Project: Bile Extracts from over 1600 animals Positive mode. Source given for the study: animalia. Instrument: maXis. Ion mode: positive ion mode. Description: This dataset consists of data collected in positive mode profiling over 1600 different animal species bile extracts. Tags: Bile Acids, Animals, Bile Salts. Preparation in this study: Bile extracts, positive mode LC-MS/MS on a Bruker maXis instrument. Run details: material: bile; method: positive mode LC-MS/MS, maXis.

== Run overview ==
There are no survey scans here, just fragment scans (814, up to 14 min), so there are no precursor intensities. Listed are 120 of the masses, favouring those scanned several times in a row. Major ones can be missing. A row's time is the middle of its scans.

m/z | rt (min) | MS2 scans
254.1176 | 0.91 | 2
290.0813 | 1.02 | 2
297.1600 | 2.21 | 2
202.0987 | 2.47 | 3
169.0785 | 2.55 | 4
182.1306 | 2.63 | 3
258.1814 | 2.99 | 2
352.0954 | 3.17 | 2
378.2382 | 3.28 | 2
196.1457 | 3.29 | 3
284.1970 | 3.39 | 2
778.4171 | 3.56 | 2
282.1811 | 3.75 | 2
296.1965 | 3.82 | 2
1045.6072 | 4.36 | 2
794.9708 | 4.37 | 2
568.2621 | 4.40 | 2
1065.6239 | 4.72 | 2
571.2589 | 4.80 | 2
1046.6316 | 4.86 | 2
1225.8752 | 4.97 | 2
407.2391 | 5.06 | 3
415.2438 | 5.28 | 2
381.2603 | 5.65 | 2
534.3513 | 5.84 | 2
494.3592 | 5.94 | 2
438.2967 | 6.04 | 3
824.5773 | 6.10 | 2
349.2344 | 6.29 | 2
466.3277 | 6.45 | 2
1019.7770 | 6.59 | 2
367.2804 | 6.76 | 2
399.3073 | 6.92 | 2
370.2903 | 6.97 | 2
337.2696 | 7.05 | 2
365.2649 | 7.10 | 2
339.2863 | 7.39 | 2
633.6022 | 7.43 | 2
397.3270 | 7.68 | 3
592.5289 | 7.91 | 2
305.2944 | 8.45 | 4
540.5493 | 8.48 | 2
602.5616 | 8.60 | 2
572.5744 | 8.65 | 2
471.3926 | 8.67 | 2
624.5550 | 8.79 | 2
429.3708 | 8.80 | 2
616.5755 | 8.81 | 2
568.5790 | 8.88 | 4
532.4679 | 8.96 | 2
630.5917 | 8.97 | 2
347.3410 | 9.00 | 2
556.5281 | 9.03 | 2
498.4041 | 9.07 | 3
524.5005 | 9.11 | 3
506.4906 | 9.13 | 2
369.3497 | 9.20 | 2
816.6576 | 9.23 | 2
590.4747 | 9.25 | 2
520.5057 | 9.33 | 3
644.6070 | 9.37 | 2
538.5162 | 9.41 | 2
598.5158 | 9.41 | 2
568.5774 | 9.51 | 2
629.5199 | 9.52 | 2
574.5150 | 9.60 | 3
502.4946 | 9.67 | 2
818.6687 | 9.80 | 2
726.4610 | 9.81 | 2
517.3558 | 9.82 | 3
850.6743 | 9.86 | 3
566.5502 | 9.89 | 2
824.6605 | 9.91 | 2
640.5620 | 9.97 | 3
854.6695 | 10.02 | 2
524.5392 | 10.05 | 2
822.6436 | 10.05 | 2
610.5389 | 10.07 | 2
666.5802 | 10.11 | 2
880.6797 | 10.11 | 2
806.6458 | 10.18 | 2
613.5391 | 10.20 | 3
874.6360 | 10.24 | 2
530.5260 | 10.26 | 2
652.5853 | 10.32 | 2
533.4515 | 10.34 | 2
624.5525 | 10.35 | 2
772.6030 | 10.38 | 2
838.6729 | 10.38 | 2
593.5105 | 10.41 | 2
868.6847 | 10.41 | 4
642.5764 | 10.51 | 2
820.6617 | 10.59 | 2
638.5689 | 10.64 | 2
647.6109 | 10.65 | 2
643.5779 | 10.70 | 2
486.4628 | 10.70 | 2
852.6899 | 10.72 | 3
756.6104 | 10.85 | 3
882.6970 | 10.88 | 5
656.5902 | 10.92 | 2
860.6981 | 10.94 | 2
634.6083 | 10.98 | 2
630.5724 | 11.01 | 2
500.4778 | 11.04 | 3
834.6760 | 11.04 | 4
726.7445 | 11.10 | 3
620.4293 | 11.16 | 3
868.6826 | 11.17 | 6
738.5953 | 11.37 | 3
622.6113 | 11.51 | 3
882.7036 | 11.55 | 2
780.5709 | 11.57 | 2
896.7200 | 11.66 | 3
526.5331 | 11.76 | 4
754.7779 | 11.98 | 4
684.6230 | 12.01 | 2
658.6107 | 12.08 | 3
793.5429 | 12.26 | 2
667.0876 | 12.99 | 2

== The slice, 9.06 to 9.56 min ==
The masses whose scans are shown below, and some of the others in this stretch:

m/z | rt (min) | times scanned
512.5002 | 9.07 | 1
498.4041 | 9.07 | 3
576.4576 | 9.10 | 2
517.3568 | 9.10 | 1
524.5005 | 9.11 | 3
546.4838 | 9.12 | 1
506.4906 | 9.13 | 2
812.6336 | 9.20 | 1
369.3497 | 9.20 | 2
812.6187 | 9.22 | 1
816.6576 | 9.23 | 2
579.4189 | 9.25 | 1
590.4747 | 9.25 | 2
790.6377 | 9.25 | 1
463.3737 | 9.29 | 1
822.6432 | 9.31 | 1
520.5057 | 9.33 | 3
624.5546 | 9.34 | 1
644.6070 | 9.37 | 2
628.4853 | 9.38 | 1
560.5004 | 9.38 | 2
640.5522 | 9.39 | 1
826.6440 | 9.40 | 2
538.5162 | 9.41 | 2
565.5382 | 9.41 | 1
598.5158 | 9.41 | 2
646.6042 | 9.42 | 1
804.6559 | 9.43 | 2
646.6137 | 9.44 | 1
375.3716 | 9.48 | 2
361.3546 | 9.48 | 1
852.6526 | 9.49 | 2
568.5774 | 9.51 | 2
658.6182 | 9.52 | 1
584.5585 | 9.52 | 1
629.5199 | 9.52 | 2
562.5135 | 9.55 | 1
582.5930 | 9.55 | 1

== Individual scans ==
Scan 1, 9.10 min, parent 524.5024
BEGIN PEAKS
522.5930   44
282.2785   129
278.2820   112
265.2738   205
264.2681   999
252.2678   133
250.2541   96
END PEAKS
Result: Cer 18:1;O2/15:0, C33H65NO3, [M+H]+; ceramide by its class-specific fragments.
Peak assignments: m/z 250.2541 C17H32N+; m/z 252.2678 C17H34N+; m/z 264.2681 C18H34N+; m/z 278.2820 C19H36N+; m/z 282.2785 C18H36NO+

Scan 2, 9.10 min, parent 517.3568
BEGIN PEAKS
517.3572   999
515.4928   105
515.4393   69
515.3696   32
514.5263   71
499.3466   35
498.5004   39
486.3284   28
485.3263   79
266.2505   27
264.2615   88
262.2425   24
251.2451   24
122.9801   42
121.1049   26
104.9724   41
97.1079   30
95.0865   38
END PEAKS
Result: Losses from the precursor: H2O to 499.3466. Fragments with one fitting formula: 95.0865 C7H11+. No confident formula. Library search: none.

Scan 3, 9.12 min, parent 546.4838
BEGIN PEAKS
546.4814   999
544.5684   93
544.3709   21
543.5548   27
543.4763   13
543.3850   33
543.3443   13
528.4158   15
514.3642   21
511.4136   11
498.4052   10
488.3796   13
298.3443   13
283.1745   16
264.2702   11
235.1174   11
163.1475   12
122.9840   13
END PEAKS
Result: Comes out with scan 1, and together they fit one molecule, C33H65NO3, as [M+H]+ there and [M+Na]+ here. The ion is then C33H65NNaO3+.

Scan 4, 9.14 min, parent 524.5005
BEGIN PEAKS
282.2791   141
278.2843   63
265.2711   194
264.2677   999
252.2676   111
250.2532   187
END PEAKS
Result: The fragments point to ceramide: Cer 18:1;O2/15:0, C33H65NO3, [M+H]+.
Peak assignments: m/z 250.2532 C17H32N+; m/z 252.2676 C17H34N+; m/z 264.2677 C18H34N+; m/z 278.2843 C19H36N+; m/z 282.2791 C18H36NO+

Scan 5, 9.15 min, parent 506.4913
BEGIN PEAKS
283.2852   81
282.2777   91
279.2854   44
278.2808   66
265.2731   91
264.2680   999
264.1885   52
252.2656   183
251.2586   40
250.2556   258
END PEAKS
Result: Comes out with scan 1, and the two masses fit one molecule, C33H65NO3, as [M+H]+ there and [M+H-H2O]+ here. Lipid: Cer 18:1;O2/15:0 (C33H65NO3, [M+H-H2O]+).
Peak assignments: m/z 250.2556 C17H32N+; m/z 264.2680 C18H34N+; m/z 282.2777 C18H36NO+

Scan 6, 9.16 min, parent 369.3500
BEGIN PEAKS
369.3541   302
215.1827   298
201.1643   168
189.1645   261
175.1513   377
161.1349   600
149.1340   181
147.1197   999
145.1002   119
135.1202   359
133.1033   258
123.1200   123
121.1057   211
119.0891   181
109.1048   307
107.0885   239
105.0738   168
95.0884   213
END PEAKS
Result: Ion formula C27H45+; adduct and structure open. A better scan would help confirm this. Much of the strong signal is not assigned to this ion.

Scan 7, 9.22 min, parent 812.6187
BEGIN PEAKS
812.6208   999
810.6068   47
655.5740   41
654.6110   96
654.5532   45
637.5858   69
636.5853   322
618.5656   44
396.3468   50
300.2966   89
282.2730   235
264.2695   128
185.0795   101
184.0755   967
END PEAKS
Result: Likely formula C46H86NO8P ([M+H]+, ion C46H87NO8P+). (p = 0.84). Likely class: Glycerophospholipids. A better scan would help confirm this.
Peak assignments: m/z 264.2695 C18H34N+; m/z 396.3468 C24H46NO3+; m/z 654.5532 C39H77NO4P+; m/z 812.6208 C46H87NO8P+ (precursor)

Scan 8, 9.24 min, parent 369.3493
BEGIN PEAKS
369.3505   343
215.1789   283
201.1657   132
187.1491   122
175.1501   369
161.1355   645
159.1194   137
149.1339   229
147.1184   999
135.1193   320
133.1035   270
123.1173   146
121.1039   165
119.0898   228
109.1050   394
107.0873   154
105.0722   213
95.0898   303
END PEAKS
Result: Ion formula C27H45+; adduct and structure open. A better scan would help confirm this.

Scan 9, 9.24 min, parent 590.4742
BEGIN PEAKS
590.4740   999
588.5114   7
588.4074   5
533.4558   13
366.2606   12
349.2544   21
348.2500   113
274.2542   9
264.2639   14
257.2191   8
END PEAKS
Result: Likely formula C34H65NO5 ([M+Na]+, ion C34H65NNaO5+). (p = 0.97).
Ranked candidates for C34H65NO5 [M+Na]+: CC(C)CCCCCCCCCCCC(=O)OC(CCCCCCCCCCCC(C)C)CC(=O)NCC(=O)O 0.49; NAGly 15:0/17:0, CCCCCCCCCCCCCCC(=O)OC(CCCCCCCC)CCCCCCCC(=O)NCC(=O)O 0.16; CCCCCCCCCCCCCCC(CC(=O)NCC(=O)O)OC(=O)CCCCCCCCCCCC(C)C 0.05; something else 0.30
Peak assignments: m/z 264.2639 C16H35NNa+; m/z 274.2542 C19H32N+; m/z 348.2500 C19H35NNaO3+; m/z 590.4740 C34H65NNaO5+ (precursor)

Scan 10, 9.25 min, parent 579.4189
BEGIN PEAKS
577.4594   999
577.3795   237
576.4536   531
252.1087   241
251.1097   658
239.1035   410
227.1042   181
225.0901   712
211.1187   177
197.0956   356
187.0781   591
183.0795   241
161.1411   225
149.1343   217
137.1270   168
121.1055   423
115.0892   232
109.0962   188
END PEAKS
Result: Fragments with one fitting formula: 161.1411 C6H17N4O+, 149.1343 C11H17+. No confident formula. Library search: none.

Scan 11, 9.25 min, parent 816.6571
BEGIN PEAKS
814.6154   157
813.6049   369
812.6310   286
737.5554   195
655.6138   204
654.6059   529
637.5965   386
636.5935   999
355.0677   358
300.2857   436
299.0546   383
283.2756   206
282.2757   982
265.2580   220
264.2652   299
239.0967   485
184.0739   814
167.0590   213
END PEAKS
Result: Losses from the precursor: C6H10O5 to 654.6059, C6H12O6 to 636.5935. No confident formula. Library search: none.

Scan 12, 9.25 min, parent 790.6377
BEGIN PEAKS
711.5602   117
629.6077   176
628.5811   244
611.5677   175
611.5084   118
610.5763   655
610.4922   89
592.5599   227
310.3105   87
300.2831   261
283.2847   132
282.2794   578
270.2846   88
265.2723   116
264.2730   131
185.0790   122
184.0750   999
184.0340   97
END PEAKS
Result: Losses from the precursor: C6H12O6 to 610.5763. No confident formula. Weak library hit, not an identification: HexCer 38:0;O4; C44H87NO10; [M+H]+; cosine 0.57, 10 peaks. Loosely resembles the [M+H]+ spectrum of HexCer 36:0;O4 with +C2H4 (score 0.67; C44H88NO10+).

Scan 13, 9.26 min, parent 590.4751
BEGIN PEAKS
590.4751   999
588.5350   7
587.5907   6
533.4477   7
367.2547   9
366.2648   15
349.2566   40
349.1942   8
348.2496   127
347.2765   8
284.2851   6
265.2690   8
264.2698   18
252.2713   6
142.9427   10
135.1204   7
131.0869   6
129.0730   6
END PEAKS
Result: Likely formula C34H65NO5 ([M+Na]+, ion C34H65NNaO5+). (p = 0.94). Likely class: Carboxylic acids and derivatives.
Ranked candidates for C34H65NO5 [M+Na]+: CC(C)CCCCCCCCCCCC(=O)OC(CCCCCCCCCCCC(C)C)CC(=O)NCC(=O)O 0.49; NAGly 15:0/17:0, CCCCCCCCCCCCCCC(=O)OC(CCCCCCCC)CCCCCCCC(=O)NCC(=O)O 0.16; CCCCCCCCCCCCCCC(CC(=O)NCC(=O)O)OC(=O)CCCCCCCCCCCC(C)C 0.05; something else 0.30
Peak assignments: m/z 131.0869 C10H11+; m/z 252.2713 C17H34N+; m/z 264.2698 C18H34N+; m/z 347.2765 C19H39O5+; m/z 348.2496 C19H35NNaO3+; m/z 590.4751 C34H65NNaO5+ (precursor)

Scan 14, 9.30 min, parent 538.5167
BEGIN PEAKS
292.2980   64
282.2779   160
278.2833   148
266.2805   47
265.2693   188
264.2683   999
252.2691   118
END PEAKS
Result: Lipid: Cer 18:1;O2/16:0 (C34H67NO3, [M+H]+).
Peak assignments: m/z 252.2691 C17H34N+; m/z 264.2683 C18H34N+; m/z 278.2833 C19H36N+; m/z 282.2779 C18H36NO+; m/z 292.2980 C20H38N+

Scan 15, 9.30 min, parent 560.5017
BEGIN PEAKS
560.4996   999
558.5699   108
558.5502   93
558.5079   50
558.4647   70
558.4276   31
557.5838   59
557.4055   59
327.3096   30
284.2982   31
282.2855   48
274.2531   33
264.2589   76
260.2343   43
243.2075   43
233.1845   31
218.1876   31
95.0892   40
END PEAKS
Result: Comes out with scan 14, and together they fit one molecule, C34H67NO3, as [M+H]+ there and [M+Na]+ here. Going by this scan only: Best ion formula, uncertain: C36H66NO3+. A better scan would help confirm this.

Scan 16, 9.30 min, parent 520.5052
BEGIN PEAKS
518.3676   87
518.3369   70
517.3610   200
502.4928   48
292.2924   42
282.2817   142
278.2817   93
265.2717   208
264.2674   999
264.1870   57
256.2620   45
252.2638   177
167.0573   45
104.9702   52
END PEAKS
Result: Level 3: Cer 18:1;O2/16:0 | C34H67NO3 | [M+H-H2O]+.
Peak assignments: m/z 256.2620 C16H34NO+; m/z 264.2674 C18H34N+; m/z 278.2817 C19H36N+; m/z 282.2817 C18H36NO+

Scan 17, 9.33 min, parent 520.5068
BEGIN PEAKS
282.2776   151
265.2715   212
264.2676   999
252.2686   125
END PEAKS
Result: Level 3: Cer 18:1;O2/16:0 | C34H67NO3 | [M+H-H2O]+.
Peak assignments: m/z 252.2686 C17H34N+; m/z 264.2676 C18H34N+; m/z 282.2776 C18H36NO+

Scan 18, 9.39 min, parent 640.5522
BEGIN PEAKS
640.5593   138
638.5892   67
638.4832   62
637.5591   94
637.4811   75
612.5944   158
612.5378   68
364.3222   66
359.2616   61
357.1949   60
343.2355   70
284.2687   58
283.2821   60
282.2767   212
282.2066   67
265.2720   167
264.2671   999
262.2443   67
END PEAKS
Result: Best ion formula, uncertain: C38H74NO6+. This ion alone may not settle the call. (p = 0.64).
Peak assignments: m/z 264.2671 C18H34N+; m/z 282.2066 C16H28NO3+; m/z 282.2767 C18H36NO+; m/z 364.3222 C23H42NO2+; m/z 640.5593 C38H74NO6+ (precursor)

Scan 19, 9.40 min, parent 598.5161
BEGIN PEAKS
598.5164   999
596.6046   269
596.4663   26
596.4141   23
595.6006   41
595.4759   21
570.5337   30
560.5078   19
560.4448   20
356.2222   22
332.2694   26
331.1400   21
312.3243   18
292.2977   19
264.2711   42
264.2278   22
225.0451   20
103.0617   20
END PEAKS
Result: Ion formula C37H69NNaO3+; adduct and structure open. This ion alone may not settle the call.

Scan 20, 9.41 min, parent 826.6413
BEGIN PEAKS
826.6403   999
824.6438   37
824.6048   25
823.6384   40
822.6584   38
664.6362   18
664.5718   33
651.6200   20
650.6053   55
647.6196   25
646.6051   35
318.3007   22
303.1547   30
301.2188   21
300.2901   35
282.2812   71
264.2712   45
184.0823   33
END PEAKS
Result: Probably HexCer 39:0;O4, C45H89NO10, as [M+Na]+. This ion alone may not settle the call. (p = 0.86).
Peak assignments: m/z 184.0823 C5H14NO6+; m/z 264.2712 C18H34N+; m/z 282.2812 C18H36NO+; m/z 300.2901 C18H38NO2+; m/z 301.2188 C20H29O2+; m/z 318.3007 C18H40NO3+; m/z 650.6053 C39H81NNaO4+; m/z 826.6403 C45H89NNaO10+ (precursor)

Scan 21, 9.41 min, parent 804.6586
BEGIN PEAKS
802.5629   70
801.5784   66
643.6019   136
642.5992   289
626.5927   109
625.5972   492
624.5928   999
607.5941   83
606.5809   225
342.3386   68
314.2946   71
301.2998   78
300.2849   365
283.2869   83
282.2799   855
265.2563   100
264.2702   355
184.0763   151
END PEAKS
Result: Comes out with scan 20, and together they fit one molecule, C45H89NO10, as [M+Na]+ there and [M+H]+ here. That would make the ion C45H90NO10+.
Peak assignments: m/z 184.0763 C12H10NO+; m/z 264.2702 C18H34N+; m/z 282.2799 C18H36NO+; m/z 342.3386 C21H44NO2+; m/z 606.5809 C39H76NO3+; m/z 624.5928 C39H78NO4+; m/z 626.5927 C42H76NO2+; m/z 642.5992 C39H80NO5+

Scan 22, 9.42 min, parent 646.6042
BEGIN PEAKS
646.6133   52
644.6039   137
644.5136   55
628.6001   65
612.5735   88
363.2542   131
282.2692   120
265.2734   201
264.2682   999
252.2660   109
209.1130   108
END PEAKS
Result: Best ion formula, uncertain: C42H80NO3+. (p = 0.59).
Peak assignments: m/z 264.2682 C18H34N+; m/z 612.5735 C41H74NO2+; m/z 628.6001 C42H78NO2+ (H2O lost); m/z 646.6133 C42H80NO3+ (precursor)

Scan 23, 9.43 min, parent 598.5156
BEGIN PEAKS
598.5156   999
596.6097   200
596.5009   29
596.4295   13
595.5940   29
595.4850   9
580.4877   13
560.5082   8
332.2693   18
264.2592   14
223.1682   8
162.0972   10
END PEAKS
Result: Ion formula C37H69NNaO3+; adduct and structure open. This ion alone may not settle the call.

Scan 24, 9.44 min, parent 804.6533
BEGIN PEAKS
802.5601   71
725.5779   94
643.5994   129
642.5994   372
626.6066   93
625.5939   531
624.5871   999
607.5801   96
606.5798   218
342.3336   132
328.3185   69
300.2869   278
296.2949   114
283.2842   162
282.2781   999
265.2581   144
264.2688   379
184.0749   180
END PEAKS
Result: Appears at about the same time as scan 20, and the two masses fit one molecule, C45H89NO10, as [M+Na]+ there and [M+H]+ here. That would make the ion C45H90NO10+.
Peak assignments: m/z 184.0749 C12H10NO+; m/z 264.2688 C18H34N+; m/z 282.2781 C18H36NO+; m/z 296.2949 C19H38NO+; m/z 300.2869 C18H38NO2+; m/z 328.3185 C20H42NO2+; m/z 342.3336 C21H44NO2+; m/z 606.5798 C39H76NO3+; m/z 607.5801 C43H75O+; m/z 625.5939 C43H77O2+; m/z 626.6066 C39H80NO4+; m/z 642.5994 C39H80NO5+; m/z 643.5994 C43H79O3+

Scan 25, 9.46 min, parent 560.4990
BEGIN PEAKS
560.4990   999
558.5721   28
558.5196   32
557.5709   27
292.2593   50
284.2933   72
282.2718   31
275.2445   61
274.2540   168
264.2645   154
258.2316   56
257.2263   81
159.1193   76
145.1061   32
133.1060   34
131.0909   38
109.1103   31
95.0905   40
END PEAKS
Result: Elutes with scan 14, and together they fit one molecule, C34H67NO3, as [M+H]+ there and [M+Na]+ here. [M+Na]+ of Cer 34:1;O2, C34H67NO3. This ion alone may not settle the call. (p = 0.92).
Peak assignments: m/z 264.2645 C16H35NNa+; m/z 274.2540 C19H32N+; m/z 284.2933 C18H38NO+; m/z 292.2593 C17H35NNaO+; m/z 560.4990 C34H67NNaO3+ (precursor)

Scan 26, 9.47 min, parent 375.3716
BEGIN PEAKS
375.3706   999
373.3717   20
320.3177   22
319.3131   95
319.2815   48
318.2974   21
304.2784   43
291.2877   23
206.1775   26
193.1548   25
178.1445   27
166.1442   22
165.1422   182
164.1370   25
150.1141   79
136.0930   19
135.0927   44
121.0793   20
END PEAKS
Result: Losses from the precursor: C4H8 to 319.3131. No confident formula. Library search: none.

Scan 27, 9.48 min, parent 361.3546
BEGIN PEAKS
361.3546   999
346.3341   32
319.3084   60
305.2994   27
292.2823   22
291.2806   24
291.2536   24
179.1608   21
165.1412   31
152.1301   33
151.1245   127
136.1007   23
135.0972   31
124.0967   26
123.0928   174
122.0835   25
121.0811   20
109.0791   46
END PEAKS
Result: Likely formula C24H45N2 ([M]+, ion C24H45N2+). A better scan would help confirm this. (p = 0.82).
Ranked candidates for C24H45N2 [M]+: CCCCCCCCCCCCCCCCC[n+]1ccc(N(C)C)cc1 (in silico) 0.16; something else 0.84
Peak assignments: m/z 123.0928 C7H11N2+; m/z 151.1245 C9H15N2+; m/z 291.2806 C19H35N2+ (C5H10 lost); m/z 319.3084 C21H39N2+ (C3H6 lost); m/z 361.3546 C24H45N2+ (precursor)

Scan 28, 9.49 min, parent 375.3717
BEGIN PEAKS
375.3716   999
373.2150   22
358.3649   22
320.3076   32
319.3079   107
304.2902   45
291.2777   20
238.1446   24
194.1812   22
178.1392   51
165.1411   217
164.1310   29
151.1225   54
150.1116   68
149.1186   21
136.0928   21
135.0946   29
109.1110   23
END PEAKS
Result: Losses from the precursor: C4H8 to 319.3079. Fragments with one fitting formula: 150.1116 C6H16NO3+. No confident formula. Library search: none.

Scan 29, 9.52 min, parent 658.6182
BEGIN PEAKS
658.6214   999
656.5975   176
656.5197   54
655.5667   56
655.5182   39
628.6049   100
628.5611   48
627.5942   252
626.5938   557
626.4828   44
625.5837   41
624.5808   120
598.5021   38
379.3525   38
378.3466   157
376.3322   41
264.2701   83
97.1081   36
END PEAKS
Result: Losses from the precursor: CH4O to 626.5938. Ranked ion formulas (unconfirmed): C43H80NO3+ 0.22. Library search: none.

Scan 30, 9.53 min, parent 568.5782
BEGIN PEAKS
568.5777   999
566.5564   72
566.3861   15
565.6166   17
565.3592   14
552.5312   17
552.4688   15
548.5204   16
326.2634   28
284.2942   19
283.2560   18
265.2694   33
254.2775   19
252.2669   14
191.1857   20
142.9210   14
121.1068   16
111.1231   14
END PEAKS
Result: Likely inorganic or metal-containing ion. A better scan would help confirm this. (p = 0.72)

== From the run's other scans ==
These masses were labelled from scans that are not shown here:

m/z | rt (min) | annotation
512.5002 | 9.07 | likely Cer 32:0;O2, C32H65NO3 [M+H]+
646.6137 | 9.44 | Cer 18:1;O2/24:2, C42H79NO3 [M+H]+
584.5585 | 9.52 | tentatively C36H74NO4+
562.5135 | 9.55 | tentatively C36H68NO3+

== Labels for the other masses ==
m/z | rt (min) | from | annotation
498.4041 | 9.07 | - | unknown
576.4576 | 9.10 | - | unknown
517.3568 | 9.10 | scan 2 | unknown
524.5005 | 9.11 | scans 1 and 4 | Cer 18:1;O2/15:0, C33H65NO3 [M+H]+
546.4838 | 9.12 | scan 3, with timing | probably [M+Na]+ of the molecule that gives 524.5005 (Cer 18:1;O2/15:0)
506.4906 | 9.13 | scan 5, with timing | probably [M+H-H2O]+ of the molecule that gives 524.5005 (Cer 18:1;O2/15:0)
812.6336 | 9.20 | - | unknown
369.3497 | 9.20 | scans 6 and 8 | probably C27H45+ (the spectrum may be mixed)
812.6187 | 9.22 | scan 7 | probably C46H86NO8P [M+H]+
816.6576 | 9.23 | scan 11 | unknown
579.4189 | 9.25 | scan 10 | unknown
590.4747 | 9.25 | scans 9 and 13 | probably C34H65NO5 [M+Na]+
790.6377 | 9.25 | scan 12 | unknown
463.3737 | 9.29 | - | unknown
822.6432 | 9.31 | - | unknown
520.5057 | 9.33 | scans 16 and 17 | Cer 18:1;O2/16:0, C34H67NO3 [M+H-H2O]+
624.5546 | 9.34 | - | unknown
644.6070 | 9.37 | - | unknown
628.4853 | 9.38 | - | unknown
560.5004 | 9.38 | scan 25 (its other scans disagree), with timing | probably [M+Na]+ of the molecule that gives 538.5162 (Cer 18:1;O2/16:0)
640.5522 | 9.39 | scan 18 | tentatively C38H74NO6+
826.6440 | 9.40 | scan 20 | likely HexCer 39:0;O4, C45H89NO10 [M+Na]+
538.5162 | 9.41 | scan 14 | Cer 18:1;O2/16:0, C34H67NO3 [M+H]+
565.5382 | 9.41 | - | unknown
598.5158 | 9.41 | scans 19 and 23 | probably C37H69NNaO3+
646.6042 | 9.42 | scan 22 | tentatively C42H80NO3+
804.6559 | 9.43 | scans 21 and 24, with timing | probably [M+H]+ of the molecule that gives 826.6440 (likely HexCer 39:0;O4)
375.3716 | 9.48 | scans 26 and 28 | unknown
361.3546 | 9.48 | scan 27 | probably C24H45N2 [M]+
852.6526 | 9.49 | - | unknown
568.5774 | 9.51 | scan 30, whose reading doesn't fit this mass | unknown
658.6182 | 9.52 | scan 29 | unknown
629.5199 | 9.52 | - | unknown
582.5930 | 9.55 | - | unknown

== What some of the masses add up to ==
- At 9.11 min, 3 masses probably come from one molecule, Cer 18:1;O2/15:0 (C33H65NO3): 524.5005 [M+H]+, 546.4838 [M+Na]+ and 506.4906 [M+H-H2O]+.
- At 9.40 min, 2 masses probably come from one molecule, likely HexCer 39:0;O4 (C45H89NO10): 826.6440 [M+Na]+ and 804.6559 [M+H]+.
- At 9.41 min, 2 masses probably come from one molecule, Cer 18:1;O2/16:0 (C34H67NO3): 538.5162 [M+H]+ and 560.5004 [M+Na]+.